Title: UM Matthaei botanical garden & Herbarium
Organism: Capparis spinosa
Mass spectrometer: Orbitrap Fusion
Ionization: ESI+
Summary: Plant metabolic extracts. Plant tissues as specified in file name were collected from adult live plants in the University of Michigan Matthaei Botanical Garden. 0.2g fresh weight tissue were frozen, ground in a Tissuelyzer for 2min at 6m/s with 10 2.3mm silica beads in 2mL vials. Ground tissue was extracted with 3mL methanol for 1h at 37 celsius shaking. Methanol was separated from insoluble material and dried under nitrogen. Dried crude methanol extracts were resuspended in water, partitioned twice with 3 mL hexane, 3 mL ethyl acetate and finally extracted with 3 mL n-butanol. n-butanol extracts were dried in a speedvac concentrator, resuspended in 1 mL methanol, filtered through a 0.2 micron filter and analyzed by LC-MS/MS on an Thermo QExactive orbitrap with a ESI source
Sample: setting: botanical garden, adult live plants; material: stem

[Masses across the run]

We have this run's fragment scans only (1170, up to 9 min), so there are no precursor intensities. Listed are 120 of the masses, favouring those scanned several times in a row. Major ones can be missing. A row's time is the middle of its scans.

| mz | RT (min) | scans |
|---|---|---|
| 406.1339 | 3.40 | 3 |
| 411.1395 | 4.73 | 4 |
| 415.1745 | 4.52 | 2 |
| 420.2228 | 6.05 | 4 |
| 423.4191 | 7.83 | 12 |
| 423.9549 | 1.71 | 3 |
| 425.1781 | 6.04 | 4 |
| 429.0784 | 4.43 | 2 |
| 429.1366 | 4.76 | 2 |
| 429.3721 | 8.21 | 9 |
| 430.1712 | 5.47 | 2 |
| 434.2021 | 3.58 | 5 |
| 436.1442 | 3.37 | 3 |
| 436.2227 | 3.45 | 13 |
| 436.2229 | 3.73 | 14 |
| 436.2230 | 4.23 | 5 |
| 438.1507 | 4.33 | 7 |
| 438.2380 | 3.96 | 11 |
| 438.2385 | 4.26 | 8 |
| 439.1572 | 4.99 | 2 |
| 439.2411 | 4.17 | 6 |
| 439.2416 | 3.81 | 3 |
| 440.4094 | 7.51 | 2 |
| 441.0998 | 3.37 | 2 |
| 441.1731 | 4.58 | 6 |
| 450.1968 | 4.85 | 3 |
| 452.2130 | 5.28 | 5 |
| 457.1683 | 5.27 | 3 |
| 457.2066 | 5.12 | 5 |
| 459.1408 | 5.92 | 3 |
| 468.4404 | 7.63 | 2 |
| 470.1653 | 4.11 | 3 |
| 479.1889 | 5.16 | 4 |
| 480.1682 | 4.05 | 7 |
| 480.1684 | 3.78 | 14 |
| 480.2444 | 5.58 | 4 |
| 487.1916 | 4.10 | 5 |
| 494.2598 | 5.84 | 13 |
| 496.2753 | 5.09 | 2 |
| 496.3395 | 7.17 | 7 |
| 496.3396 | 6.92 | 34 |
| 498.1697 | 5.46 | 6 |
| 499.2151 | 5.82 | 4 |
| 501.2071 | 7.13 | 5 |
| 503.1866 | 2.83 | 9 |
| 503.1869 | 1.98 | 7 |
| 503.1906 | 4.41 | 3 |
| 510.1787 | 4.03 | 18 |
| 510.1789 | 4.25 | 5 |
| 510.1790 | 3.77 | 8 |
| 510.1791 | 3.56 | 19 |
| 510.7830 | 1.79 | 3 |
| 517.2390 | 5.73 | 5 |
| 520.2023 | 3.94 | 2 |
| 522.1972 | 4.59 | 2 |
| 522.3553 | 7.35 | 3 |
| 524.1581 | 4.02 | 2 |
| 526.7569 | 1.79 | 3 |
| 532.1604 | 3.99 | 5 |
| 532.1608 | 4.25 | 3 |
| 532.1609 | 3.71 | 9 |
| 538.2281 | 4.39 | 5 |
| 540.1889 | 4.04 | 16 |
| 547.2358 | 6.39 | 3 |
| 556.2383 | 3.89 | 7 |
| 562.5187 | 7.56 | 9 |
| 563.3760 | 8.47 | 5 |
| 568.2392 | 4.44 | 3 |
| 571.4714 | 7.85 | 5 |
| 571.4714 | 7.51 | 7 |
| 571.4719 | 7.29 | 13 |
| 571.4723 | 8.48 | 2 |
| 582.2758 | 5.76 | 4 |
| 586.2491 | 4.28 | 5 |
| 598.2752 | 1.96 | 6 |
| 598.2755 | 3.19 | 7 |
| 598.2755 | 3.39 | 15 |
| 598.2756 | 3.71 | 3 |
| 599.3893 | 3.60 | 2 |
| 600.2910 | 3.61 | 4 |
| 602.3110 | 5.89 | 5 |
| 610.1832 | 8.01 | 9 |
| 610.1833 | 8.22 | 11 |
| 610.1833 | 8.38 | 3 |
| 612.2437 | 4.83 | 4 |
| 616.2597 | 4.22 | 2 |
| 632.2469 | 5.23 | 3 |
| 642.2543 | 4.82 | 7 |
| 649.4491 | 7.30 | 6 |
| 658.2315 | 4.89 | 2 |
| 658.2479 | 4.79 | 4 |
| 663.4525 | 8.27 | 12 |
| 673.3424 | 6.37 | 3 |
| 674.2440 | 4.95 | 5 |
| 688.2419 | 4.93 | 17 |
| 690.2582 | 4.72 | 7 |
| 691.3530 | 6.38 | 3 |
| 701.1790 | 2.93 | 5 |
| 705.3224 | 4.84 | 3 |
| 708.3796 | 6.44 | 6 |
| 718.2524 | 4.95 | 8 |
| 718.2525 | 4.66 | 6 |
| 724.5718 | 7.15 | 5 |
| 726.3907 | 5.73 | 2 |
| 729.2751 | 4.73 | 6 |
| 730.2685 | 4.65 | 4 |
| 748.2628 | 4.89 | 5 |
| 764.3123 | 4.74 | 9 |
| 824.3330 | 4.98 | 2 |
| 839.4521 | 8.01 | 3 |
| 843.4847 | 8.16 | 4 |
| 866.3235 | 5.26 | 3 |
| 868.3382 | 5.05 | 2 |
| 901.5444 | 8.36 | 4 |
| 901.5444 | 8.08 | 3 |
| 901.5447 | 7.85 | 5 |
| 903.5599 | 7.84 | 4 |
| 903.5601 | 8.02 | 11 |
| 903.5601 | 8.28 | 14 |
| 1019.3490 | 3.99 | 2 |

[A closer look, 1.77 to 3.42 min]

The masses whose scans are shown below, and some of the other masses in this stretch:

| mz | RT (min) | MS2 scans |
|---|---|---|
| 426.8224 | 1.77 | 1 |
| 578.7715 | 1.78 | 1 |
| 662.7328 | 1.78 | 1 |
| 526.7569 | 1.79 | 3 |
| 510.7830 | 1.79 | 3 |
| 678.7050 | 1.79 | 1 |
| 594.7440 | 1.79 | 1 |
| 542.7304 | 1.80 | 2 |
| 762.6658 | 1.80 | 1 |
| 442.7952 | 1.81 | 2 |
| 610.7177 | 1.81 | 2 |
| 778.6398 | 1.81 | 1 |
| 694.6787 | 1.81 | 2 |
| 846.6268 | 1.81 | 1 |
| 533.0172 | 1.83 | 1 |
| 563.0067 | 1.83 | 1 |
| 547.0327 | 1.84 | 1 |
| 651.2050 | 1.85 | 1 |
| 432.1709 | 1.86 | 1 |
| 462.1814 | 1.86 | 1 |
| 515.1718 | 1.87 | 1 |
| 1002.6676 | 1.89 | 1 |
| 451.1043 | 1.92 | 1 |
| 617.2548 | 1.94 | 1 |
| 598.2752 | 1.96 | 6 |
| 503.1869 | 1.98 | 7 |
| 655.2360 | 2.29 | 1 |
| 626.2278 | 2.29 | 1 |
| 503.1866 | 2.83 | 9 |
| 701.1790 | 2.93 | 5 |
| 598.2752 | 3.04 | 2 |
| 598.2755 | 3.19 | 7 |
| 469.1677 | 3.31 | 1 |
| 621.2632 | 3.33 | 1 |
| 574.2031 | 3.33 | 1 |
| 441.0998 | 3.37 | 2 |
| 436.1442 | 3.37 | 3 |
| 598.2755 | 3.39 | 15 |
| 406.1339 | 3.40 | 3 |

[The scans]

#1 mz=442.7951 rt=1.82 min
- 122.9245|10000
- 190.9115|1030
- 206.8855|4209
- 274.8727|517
Likely inorganic or metal-containing ion. Estimated probability 0.80.

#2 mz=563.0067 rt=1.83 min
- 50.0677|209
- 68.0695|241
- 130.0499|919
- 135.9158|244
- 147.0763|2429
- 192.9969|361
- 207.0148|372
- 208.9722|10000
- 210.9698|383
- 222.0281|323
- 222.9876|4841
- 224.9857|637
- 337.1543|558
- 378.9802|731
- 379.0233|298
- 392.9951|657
By mass alone: 147.0763 C5H11N2O3+, 130.0499 C5H8NO3+.

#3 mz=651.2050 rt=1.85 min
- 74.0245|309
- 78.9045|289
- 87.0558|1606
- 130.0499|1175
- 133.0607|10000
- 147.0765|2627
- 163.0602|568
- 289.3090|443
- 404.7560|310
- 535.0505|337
Ion formula probably C32H36NaO13+. Another ion of the same compound would help confirm this. Much of the strong signal is not assigned to this ion.

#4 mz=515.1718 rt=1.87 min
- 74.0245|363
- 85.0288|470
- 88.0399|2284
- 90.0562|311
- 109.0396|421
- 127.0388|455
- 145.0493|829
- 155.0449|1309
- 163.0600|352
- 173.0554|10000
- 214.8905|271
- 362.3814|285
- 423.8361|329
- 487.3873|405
By mass alone: 173.0554 C6H9N2O4+, 155.0449 C6H7N2O3+, 88.0399 C3H6NO2+.

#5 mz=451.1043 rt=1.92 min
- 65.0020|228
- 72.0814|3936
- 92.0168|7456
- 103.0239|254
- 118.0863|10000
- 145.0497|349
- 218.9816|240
Ion formula probably C15H24NaO14+. Another ion of the same compound would help confirm this. Much of the strong signal is not assigned to this ion.

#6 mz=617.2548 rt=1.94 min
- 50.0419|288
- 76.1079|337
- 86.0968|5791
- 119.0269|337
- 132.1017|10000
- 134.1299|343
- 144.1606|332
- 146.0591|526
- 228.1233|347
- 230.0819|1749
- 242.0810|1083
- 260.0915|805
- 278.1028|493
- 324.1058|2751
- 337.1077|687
By mass alone: 132.1017 C6H14NO2+, 86.0968 C5H12N+. Often a marker: 86.0968 (leucine or isoleucine immonium); isomers are possible. Ranked ion formulas (unconfirmed): C27H41N2O14+, score 0.27.

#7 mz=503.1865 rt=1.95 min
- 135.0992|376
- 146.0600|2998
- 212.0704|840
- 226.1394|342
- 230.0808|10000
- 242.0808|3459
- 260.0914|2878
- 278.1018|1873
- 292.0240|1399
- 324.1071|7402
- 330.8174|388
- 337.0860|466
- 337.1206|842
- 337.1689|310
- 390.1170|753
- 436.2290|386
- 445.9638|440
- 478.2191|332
Ion C21H31N2O12+, likely [M+NH4]+ of C21H27NO12; structure open. Estimated probability 0.90.
Annotated peaks: 146.0600 = C9H8NO+ | 212.0704 = C13H10NO2+ | 230.0808 = C13H12NO3+ | 242.0808 = C14H12NO3+ | 260.0914 = C14H14NO4+ | 278.1018 = C14H16NO5+ | 324.1071 = C15H18NO7+ | 337.0860 = C11H17N2O10+ | 390.1170 = C19H20NO8+

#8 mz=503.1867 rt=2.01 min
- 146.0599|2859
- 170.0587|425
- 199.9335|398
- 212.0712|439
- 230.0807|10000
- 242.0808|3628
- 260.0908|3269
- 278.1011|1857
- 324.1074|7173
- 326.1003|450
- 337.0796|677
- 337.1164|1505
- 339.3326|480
Ion C21H31N2O12+, likely [M+NH4]+ of C21H27NO12; structure open. Estimated probability 0.90.
Annotated peaks: 146.0599 = C9H8NO+ | 212.0712 = C13H10NO2+ | 230.0807 = C13H12NO3+ | 242.0808 = C14H12NO3+ | 260.0908 = C14H14NO4+ | 278.1011 = C14H16NO5+ | 324.1074 = C15H18NO7+ | 326.1003 = C18H16NO5+ | 337.1164 = C19H17N2O4+

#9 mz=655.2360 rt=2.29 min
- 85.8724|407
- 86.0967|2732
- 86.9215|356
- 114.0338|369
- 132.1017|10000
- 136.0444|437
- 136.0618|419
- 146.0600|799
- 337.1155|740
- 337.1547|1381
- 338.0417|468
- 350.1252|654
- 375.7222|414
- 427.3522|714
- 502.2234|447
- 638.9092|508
By mass alone: 132.1017 C6H14NO2+, 86.0967 C5H12N+. Often a marker: 86.0967 (leucine or isoleucine immonium); isomers are possible.

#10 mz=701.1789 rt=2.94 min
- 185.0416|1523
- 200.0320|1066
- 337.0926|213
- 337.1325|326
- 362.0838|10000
Ranked ion formulas (unconfirmed): C43H24F3N4O3+, score 0.34.

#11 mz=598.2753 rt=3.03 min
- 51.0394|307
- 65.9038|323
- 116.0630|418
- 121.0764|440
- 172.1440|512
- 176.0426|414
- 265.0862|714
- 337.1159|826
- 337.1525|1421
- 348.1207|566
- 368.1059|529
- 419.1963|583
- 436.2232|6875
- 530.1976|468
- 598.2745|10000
Tentatively O=C1C=Cc2ccc(OC3OC(CO)C(O)C(O)C3O)c(c2)Oc2ccc(cc2)C=CC(=O)NCCCNCCCCN1 or a related isomer (C31H39N3O9, [M+H]+). Estimated probability 0.51. Likely class: Organooxygen compounds. A better scan would help confirm this.
Annotated peaks: 121.0764 = C7H9N2+ | 172.1440 = C8H18N3O+ | 265.0862 = C17H13O3+ | 337.1159 = C16H19NO7+• | 337.1525 = C20H21N2O3+ | 419.1963 = C25H27N2O4+ | 436.2232 = C25H30N3O4+ | 598.2745 = C31H40N3O9+ precursor
Ranked candidates for C31H39N3O9 [M+H]+: O=C1C=Cc2ccc(OC3OC(CO)C(O)C(O)C3O)c(c2)Oc2ccc(cc2)C=CC(=O)NCCCNCCCCN1, p=0.29 | O=C1C=Cc2ccc(cc2)Oc2cc(ccc2OC2OC(CO)C(O)C(O)C2O)C=CC(=O)NCCCNCCCCN1 (in silico), p=0.04 | other, p=0.67

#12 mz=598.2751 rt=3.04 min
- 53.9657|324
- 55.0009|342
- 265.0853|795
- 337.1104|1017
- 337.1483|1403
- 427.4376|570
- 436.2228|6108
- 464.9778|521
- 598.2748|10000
Tentatively O=C1C=Cc2ccc(OC3OC(CO)C(O)C(O)C3O)c(c2)Oc2ccc(cc2)C=CC(=O)NCCCNCCCCN1 or a related isomer (C31H39N3O9, [M+H]+). A better scan would help confirm this. Estimated probability 0.51.
Annotated peaks: 265.0853 = C17H13O3+ | 337.1104 = C11H19N3O9+• | 337.1483 = C14H25O9+ | 436.2228 = C25H30N3O4+ | 598.2748 = C31H40N3O9+ precursor
Ranked candidates for C31H39N3O9 [M+H]+: O=C1C=Cc2ccc(OC3OC(CO)C(O)C(O)C3O)c(c2)Oc2ccc(cc2)C=CC(=O)NCCCNCCCCN1, p=0.29 | O=C1C=Cc2ccc(cc2)Oc2cc(ccc2OC2OC(CO)C(O)C(O)C2O)C=CC(=O)NCCCNCCCCN1 (in silico), p=0.04 | other, p=0.67

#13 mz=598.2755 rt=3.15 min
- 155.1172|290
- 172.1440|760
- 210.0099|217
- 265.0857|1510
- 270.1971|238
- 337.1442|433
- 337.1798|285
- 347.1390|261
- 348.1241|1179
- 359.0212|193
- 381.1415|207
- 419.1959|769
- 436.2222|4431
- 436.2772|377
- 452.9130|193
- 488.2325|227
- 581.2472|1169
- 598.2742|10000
Tentatively O=C1C=Cc2ccc(OC3OC(CO)C(O)C(O)C3O)c(c2)Oc2ccc(cc2)C=CC(=O)NCCCNCCCCN1 or a related isomer (C31H39N3O9, [M+H]+). Estimated probability 0.52. Likely class: Organooxygen compounds.
Annotated peaks: 155.1172 = C8H15N2O+ | 172.1440 = C8H18N3O+ | 265.0857 = C17H13O3+ | 337.1442 = C21H21O4+ | 337.1798 = C22H25O3+ | 347.1390 = C21H19N2O3+ | 348.1241 = C21H18NO4+ | 419.1959 = C25H27N2O4+ | 436.2222 = C25H30N3O4+ | 581.2472 = C31H37N2O9+ loss of NH3 | 598.2742 = C31H40N3O9+ precursor
Ranked candidates for C31H39N3O9 [M+H]+: O=C1C=Cc2ccc(OC3OC(CO)C(O)C(O)C3O)c(c2)Oc2ccc(cc2)C=CC(=O)NCCCNCCCCN1, p=0.41 | O=C1C=Cc2ccc(cc2)Oc2cc(ccc2OC2OC(CO)C(O)C(O)C2O)C=CC(=O)NCCCNCCCCN1 (in silico), p=0.06 | other, p=0.53

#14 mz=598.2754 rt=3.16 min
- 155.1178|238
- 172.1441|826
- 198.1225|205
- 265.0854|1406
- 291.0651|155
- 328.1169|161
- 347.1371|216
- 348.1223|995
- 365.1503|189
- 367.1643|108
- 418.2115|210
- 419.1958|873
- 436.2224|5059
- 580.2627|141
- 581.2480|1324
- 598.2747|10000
Tentatively O=C1C=Cc2ccc(OC3OC(CO)C(O)C(O)C3O)c(c2)Oc2ccc(cc2)C=CC(=O)NCCCNCCCCN1 or a related isomer (C31H39N3O9, [M+H]+). Estimated probability 0.52. Likely class: Organooxygen compounds.
Annotated peaks: 155.1178 = C8H15N2O+ | 172.1441 = C8H18N3O+ | 198.1225 = C9H16N3O2+ | 265.0854 = C17H13O3+ | 347.1371 = C21H19N2O3+ | 348.1223 = C21H18NO4+ | 418.2115 = C25H28N3O3+ | 419.1958 = C25H27N2O4+ | 436.2224 = C25H30N3O4+ | 581.2480 = C31H37N2O9+ loss of NH3 | 598.2747 = C31H40N3O9+ precursor
Ranked candidates for C31H39N3O9 [M+H]+: O=C1C=Cc2ccc(OC3OC(CO)C(O)C(O)C3O)c(c2)Oc2ccc(cc2)C=CC(=O)NCCCNCCCCN1, p=0.43 | O=C1C=Cc2ccc(cc2)Oc2cc(ccc2OC2OC(CO)C(O)C(O)C2O)C=CC(=O)NCCCNCCCCN1 (in silico), p=0.06 | other, p=0.51

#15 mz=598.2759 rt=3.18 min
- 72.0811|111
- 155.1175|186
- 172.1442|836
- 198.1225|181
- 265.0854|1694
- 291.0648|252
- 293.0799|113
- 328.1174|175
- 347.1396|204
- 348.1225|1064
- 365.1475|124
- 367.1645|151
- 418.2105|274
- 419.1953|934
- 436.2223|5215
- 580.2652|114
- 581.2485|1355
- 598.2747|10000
Tentatively O=C1C=Cc2ccc(OC3OC(CO)C(O)C(O)C3O)c(c2)Oc2ccc(cc2)C=CC(=O)NCCCNCCCCN1 or a related isomer (C31H39N3O9, [M+H]+). Estimated probability 0.52. Likely class: Organooxygen compounds.
Annotated peaks: 172.1442 = C8H18N3O+ | 265.0854 = C17H13O3+ | 291.0648 = C18H11O4+ | 348.1225 = C21H18NO4+ | 418.2105 = C25H28N3O3+ | 419.1953 = C25H27N2O4+ | 436.2223 = C25H30N3O4+ | 581.2485 = C31H37N2O9+ loss of NH3 | 598.2747 = C31H40N3O9+ precursor
Ranked candidates for C31H39N3O9 [M+H]+: O=C1C=Cc2ccc(OC3OC(CO)C(O)C(O)C3O)c(c2)Oc2ccc(cc2)C=CC(=O)NCCCNCCCCN1, p=0.43 | O=C1C=Cc2ccc(cc2)Oc2cc(ccc2OC2OC(CO)C(O)C(O)C2O)C=CC(=O)NCCCNCCCCN1 (in silico), p=0.06 | other, p=0.51

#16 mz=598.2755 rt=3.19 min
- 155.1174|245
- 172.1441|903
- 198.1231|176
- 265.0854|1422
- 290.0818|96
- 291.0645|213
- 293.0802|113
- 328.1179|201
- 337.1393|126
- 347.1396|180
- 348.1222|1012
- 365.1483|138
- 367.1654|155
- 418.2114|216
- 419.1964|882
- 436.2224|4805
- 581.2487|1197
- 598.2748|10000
Tentatively O=C1C=Cc2ccc(OC3OC(CO)C(O)C(O)C3O)c(c2)Oc2ccc(cc2)C=CC(=O)NCCCNCCCCN1 or a related isomer (C31H39N3O9, [M+H]+). Estimated probability 0.52. Likely class: Organooxygen compounds.
Annotated peaks: 155.1174 = C8H15N2O+ | 172.1441 = C8H18N3O+ | 265.0854 = C17H13O3+ | 291.0645 = C18H11O4+ | 328.1179 = C18H18NO5+ | 348.1222 = C21H18NO4+ | 418.2114 = C25H28N3O3+ | 419.1964 = C25H27N2O4+ | 436.2224 = C25H30N3O4+ | 581.2487 = C31H37N2O9+ loss of NH3 | 598.2748 = C31H40N3O9+ precursor
Ranked candidates for C31H39N3O9 [M+H]+: O=C1C=Cc2ccc(OC3OC(CO)C(O)C(O)C3O)c(c2)Oc2ccc(cc2)C=CC(=O)NCCCNCCCCN1, p=0.42 | O=C1C=Cc2ccc(cc2)Oc2cc(ccc2OC2OC(CO)C(O)C(O)C2O)C=CC(=O)NCCCNCCCCN1 (in silico), p=0.06 | other, p=0.52

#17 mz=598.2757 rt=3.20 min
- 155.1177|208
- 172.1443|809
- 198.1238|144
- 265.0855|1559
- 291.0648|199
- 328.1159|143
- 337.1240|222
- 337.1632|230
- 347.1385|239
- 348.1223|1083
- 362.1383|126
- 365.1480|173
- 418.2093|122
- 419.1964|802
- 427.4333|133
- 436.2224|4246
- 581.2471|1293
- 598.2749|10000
Tentatively O=C1C=Cc2ccc(OC3OC(CO)C(O)C(O)C3O)c(c2)Oc2ccc(cc2)C=CC(=O)NCCCNCCCCN1 or a related isomer (C31H39N3O9, [M+H]+). Estimated probability 0.52.
Annotated peaks: 155.1177 = C8H15N2O+ | 172.1443 = C8H18N3O+ | 265.0855 = C17H13O3+ | 291.0648 = C18H11O4+ | 337.1240 = C12H21N2O9+ | 337.1632 = C18H25O6+ | 347.1385 = C21H19N2O3+ | 348.1223 = C21H18NO4+ | 365.1480 = C21H21N2O4+ | 419.1964 = C25H27N2O4+ | 436.2224 = C25H30N3O4+ | 581.2471 = C31H37N2O9+ loss of NH3 | 598.2749 = C31H40N3O9+ precursor
Ranked candidates for C31H39N3O9 [M+H]+: O=C1C=Cc2ccc(OC3OC(CO)C(O)C(O)C3O)c(c2)Oc2ccc(cc2)C=CC(=O)NCCCNCCCCN1, p=0.42 | O=C1C=Cc2ccc(cc2)Oc2cc(ccc2OC2OC(CO)C(O)C(O)C2O)C=CC(=O)NCCCNCCCCN1 (in silico), p=0.06 | other, p=0.52

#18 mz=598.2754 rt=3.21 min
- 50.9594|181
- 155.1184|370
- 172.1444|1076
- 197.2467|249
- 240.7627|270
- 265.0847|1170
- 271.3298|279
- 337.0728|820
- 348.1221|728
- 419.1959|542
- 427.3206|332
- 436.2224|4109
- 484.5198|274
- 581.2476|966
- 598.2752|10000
Tentatively O=C1C=Cc2ccc(OC3OC(CO)C(O)C(O)C3O)c(c2)Oc2ccc(cc2)C=CC(=O)NCCCNCCCCN1 or a related isomer (C31H39N3O9, [M+H]+). Estimated probability 0.52. Likely class: Organooxygen compounds.
Annotated peaks: 155.1184 = C8H15N2O+ | 172.1444 = C8H18N3O+ | 265.0847 = C17H13O3+ | 348.1221 = C21H18NO4+ | 419.1959 = C25H27N2O4+ | 436.2224 = C25H30N3O4+ | 581.2476 = C31H37N2O9+ loss of NH3 | 598.2752 = C31H40N3O9+ precursor
Ranked candidates for C31H39N3O9 [M+H]+: O=C1C=Cc2ccc(OC3OC(CO)C(O)C(O)C3O)c(c2)Oc2ccc(cc2)C=CC(=O)NCCCNCCCCN1, p=0.41 | O=C1C=Cc2ccc(cc2)Oc2cc(ccc2OC2OC(CO)C(O)C(O)C2O)C=CC(=O)NCCCNCCCCN1 (in silico), p=0.06 | other, p=0.53

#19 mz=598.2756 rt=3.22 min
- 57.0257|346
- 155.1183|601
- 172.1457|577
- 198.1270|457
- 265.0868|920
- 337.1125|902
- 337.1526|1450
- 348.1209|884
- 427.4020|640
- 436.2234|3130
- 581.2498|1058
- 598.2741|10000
Tentatively O=C1C=Cc2ccc(OC3OC(CO)C(O)C(O)C3O)c(c2)Oc2ccc(cc2)C=CC(=O)NCCCNCCCCN1 or a related isomer (C31H39N3O9, [M+H]+). Estimated probability 0.51. Likely class: Organooxygen compounds.
Annotated peaks: 155.1183 = C8H15N2O+ | 198.1270 = C14H16N+ | 265.0868 = C17H13O3+ | 337.1125 = C11H19N3O9+• | 337.1526 = C20H21N2O3+ | 348.1209 = C21H18NO4+ | 436.2234 = C25H30N3O4+ | 581.2498 = C31H37N2O9+ loss of NH3 | 598.2741 = C31H40N3O9+ precursor
Ranked candidates for C31H39N3O9 [M+H]+: O=C1C=Cc2ccc(OC3OC(CO)C(O)C(O)C3O)c(c2)Oc2ccc(cc2)C=CC(=O)NCCCNCCCCN1, p=0.22 | O=C1C=Cc2ccc(cc2)Oc2cc(ccc2OC2OC(CO)C(O)C(O)C2O)C=CC(=O)NCCCNCCCCN1 (in silico), p=0.05 | other, p=0.73

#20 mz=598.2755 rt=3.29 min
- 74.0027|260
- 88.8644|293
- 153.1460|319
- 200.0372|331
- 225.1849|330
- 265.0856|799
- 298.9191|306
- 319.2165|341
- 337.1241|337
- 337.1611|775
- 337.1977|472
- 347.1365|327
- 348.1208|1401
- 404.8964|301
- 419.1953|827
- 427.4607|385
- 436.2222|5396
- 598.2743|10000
Tentatively O=C1C=Cc2ccc(OC3OC(CO)C(O)C(O)C3O)c(c2)Oc2ccc(cc2)C=CC(=O)NCCCNCCCCN1 or a related isomer (C31H39N3O9, [M+H]+). Estimated probability 0.52. Likely class: Organooxygen compounds.
Annotated peaks: 225.1849 = C14H25O2+ | 265.0856 = C17H13O3+ | 319.2165 = C22H27N2+ | 337.1241 = C12H21N2O9+ | 337.1611 = C13H25N2O8+ | 337.1977 = C14H29N2O7+ | 348.1208 = C21H18NO4+ | 419.1953 = C25H27N2O4+ | 436.2222 = C25H30N3O4+ | 598.2743 = C31H40N3O9+ precursor
Ranked candidates for C31H39N3O9 [M+H]+: O=C1C=Cc2ccc(OC3OC(CO)C(O)C(O)C3O)c(c2)Oc2ccc(cc2)C=CC(=O)NCCCNCCCCN1, p=0.40 | O=C1C=Cc2ccc(cc2)Oc2cc(ccc2OC2OC(CO)C(O)C(O)C2O)C=CC(=O)NCCCNCCCCN1 (in silico), p=0.06 | other, p=0.54

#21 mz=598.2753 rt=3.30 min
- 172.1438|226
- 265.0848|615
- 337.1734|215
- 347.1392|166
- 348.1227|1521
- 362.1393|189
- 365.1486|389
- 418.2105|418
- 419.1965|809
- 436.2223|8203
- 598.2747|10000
Tentatively O=C1C=Cc2ccc(OC3OC(CO)C(O)C(O)C3O)c(c2)Oc2ccc(cc2)C=CC(=O)NCCCNCCCCN1 or a related isomer (C31H39N3O9, [M+H]+). Estimated probability 0.52.
Annotated peaks: 265.0848 = C17H13O3+ | 348.1227 = C21H18NO4+ | 365.1486 = C21H21N2O4+ | 418.2105 = C25H28N3O3+ | 419.1965 = C25H27N2O4+ | 436.2223 = C25H30N3O4+ | 598.2747 = C31H40N3O9+ precursor
Ranked candidates for C31H39N3O9 [M+H]+: O=C1C=Cc2ccc(OC3OC(CO)C(O)C(O)C3O)c(c2)Oc2ccc(cc2)C=CC(=O)NCCCNCCCCN1, p=0.42 | O=C1C=Cc2ccc(cc2)Oc2cc(ccc2OC2OC(CO)C(O)C(O)C2O)C=CC(=O)NCCCNCCCCN1 (in silico), p=0.06 | other, p=0.52

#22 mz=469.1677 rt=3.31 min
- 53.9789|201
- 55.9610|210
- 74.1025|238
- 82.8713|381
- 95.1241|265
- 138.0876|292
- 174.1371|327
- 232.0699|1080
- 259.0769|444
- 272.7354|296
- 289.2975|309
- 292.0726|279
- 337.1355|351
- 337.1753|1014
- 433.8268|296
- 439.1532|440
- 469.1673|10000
Ion formula probably C20H30NaO11+. A better scan would help confirm this.

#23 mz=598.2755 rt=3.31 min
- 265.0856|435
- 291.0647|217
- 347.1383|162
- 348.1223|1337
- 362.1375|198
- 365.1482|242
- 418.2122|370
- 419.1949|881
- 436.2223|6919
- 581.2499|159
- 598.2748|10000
Tentatively O=C1C=Cc2ccc(OC3OC(CO)C(O)C(O)C3O)c(c2)Oc2ccc(cc2)C=CC(=O)NCCCNCCCCN1 or a related isomer (C31H39N3O9, [M+H]+). Estimated probability 0.52. Likely class: Organooxygen compounds.
Annotated peaks: 265.0856 = C17H13O3+ | 348.1223 = C21H18NO4+ | 418.2122 = C25H28N3O3+ | 419.1949 = C25H27N2O4+ | 436.2223 = C25H30N3O4+ | 598.2748 = C31H40N3O9+ precursor
Ranked candidates for C31H39N3O9 [M+H]+: O=C1C=Cc2ccc(OC3OC(CO)C(O)C(O)C3O)c(c2)Oc2ccc(cc2)C=CC(=O)NCCCNCCCCN1, p=0.43 | O=C1C=Cc2ccc(cc2)Oc2cc(ccc2OC2OC(CO)C(O)C(O)C2O)C=CC(=O)NCCCNCCCCN1 (in silico), p=0.06 | other, p=0.51

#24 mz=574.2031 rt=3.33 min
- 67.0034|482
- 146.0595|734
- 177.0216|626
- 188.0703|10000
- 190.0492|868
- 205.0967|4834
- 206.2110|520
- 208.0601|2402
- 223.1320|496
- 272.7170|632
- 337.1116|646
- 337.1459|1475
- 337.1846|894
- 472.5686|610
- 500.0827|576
Ranked ion formulas (unconfirmed): C23H38NNaO12P+, score 0.13.

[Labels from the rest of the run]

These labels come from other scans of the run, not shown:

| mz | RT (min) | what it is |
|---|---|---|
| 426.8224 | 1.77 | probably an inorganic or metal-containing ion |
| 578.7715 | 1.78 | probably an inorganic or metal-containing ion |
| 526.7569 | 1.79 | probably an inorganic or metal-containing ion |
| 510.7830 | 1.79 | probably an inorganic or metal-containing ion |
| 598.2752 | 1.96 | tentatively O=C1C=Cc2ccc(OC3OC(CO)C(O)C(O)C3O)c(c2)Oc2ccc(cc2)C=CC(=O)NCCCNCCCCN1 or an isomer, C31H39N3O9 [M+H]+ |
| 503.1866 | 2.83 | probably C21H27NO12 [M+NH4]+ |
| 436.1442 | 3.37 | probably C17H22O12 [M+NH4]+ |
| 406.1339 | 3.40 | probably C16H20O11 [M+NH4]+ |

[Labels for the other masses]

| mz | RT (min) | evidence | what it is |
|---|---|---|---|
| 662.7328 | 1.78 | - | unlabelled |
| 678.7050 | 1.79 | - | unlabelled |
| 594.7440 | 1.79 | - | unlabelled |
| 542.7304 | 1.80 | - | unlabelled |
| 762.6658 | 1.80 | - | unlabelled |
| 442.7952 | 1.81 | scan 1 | probably an inorganic or metal-containing ion |
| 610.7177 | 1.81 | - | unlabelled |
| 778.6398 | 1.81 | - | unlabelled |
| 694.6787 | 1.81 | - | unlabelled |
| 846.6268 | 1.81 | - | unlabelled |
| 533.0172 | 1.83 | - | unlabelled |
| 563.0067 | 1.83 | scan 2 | unlabelled |
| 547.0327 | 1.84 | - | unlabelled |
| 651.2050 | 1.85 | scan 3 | tentatively C32H36NaO13+ (the spectrum may be mixed) |
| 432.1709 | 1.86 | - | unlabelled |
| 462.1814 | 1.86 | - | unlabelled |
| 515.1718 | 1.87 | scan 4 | unlabelled |
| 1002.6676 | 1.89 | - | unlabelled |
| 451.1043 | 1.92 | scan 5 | tentatively C15H24NaO14+ (the spectrum may be mixed) |
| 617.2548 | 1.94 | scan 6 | unlabelled |
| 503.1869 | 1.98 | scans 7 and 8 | probably C21H27NO12 [M+NH4]+ |
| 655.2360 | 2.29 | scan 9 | unlabelled |
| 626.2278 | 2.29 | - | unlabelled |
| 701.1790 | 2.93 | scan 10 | unlabelled |
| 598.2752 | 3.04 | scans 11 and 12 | tentatively O=C1C=Cc2ccc(OC3OC(CO)C(O)C(O)C3O)c(c2)Oc2ccc(cc2)C=CC(=O)NCCCNCCCCN1 or an isomer, C31H39N3O9 [M+H]+ |
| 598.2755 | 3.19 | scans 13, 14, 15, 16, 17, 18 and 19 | tentatively O=C1C=Cc2ccc(OC3OC(CO)C(O)C(O)C3O)c(c2)Oc2ccc(cc2)C=CC(=O)NCCCNCCCCN1 or an isomer, C31H39N3O9 [M+H]+ |
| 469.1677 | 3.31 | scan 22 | tentatively C20H30NaO11+ |
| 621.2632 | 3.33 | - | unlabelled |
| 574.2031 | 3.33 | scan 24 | unlabelled |
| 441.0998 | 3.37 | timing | probably [M+Na]+ of the molecule that gives 436.1442 (C17H22O12) |
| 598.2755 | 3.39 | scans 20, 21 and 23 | tentatively O=C1C=Cc2ccc(OC3OC(CO)C(O)C(O)C3O)c(c2)Oc2ccc(cc2)C=CC(=O)NCCCNCCCCN1 or an isomer, C31H39N3O9 [M+H]+ |

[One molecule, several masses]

- At 3.37 min, 2 masses probably come from one molecule, C17H22O12: 436.1442 [M+NH4]+ and 441.0998 [M+Na]+.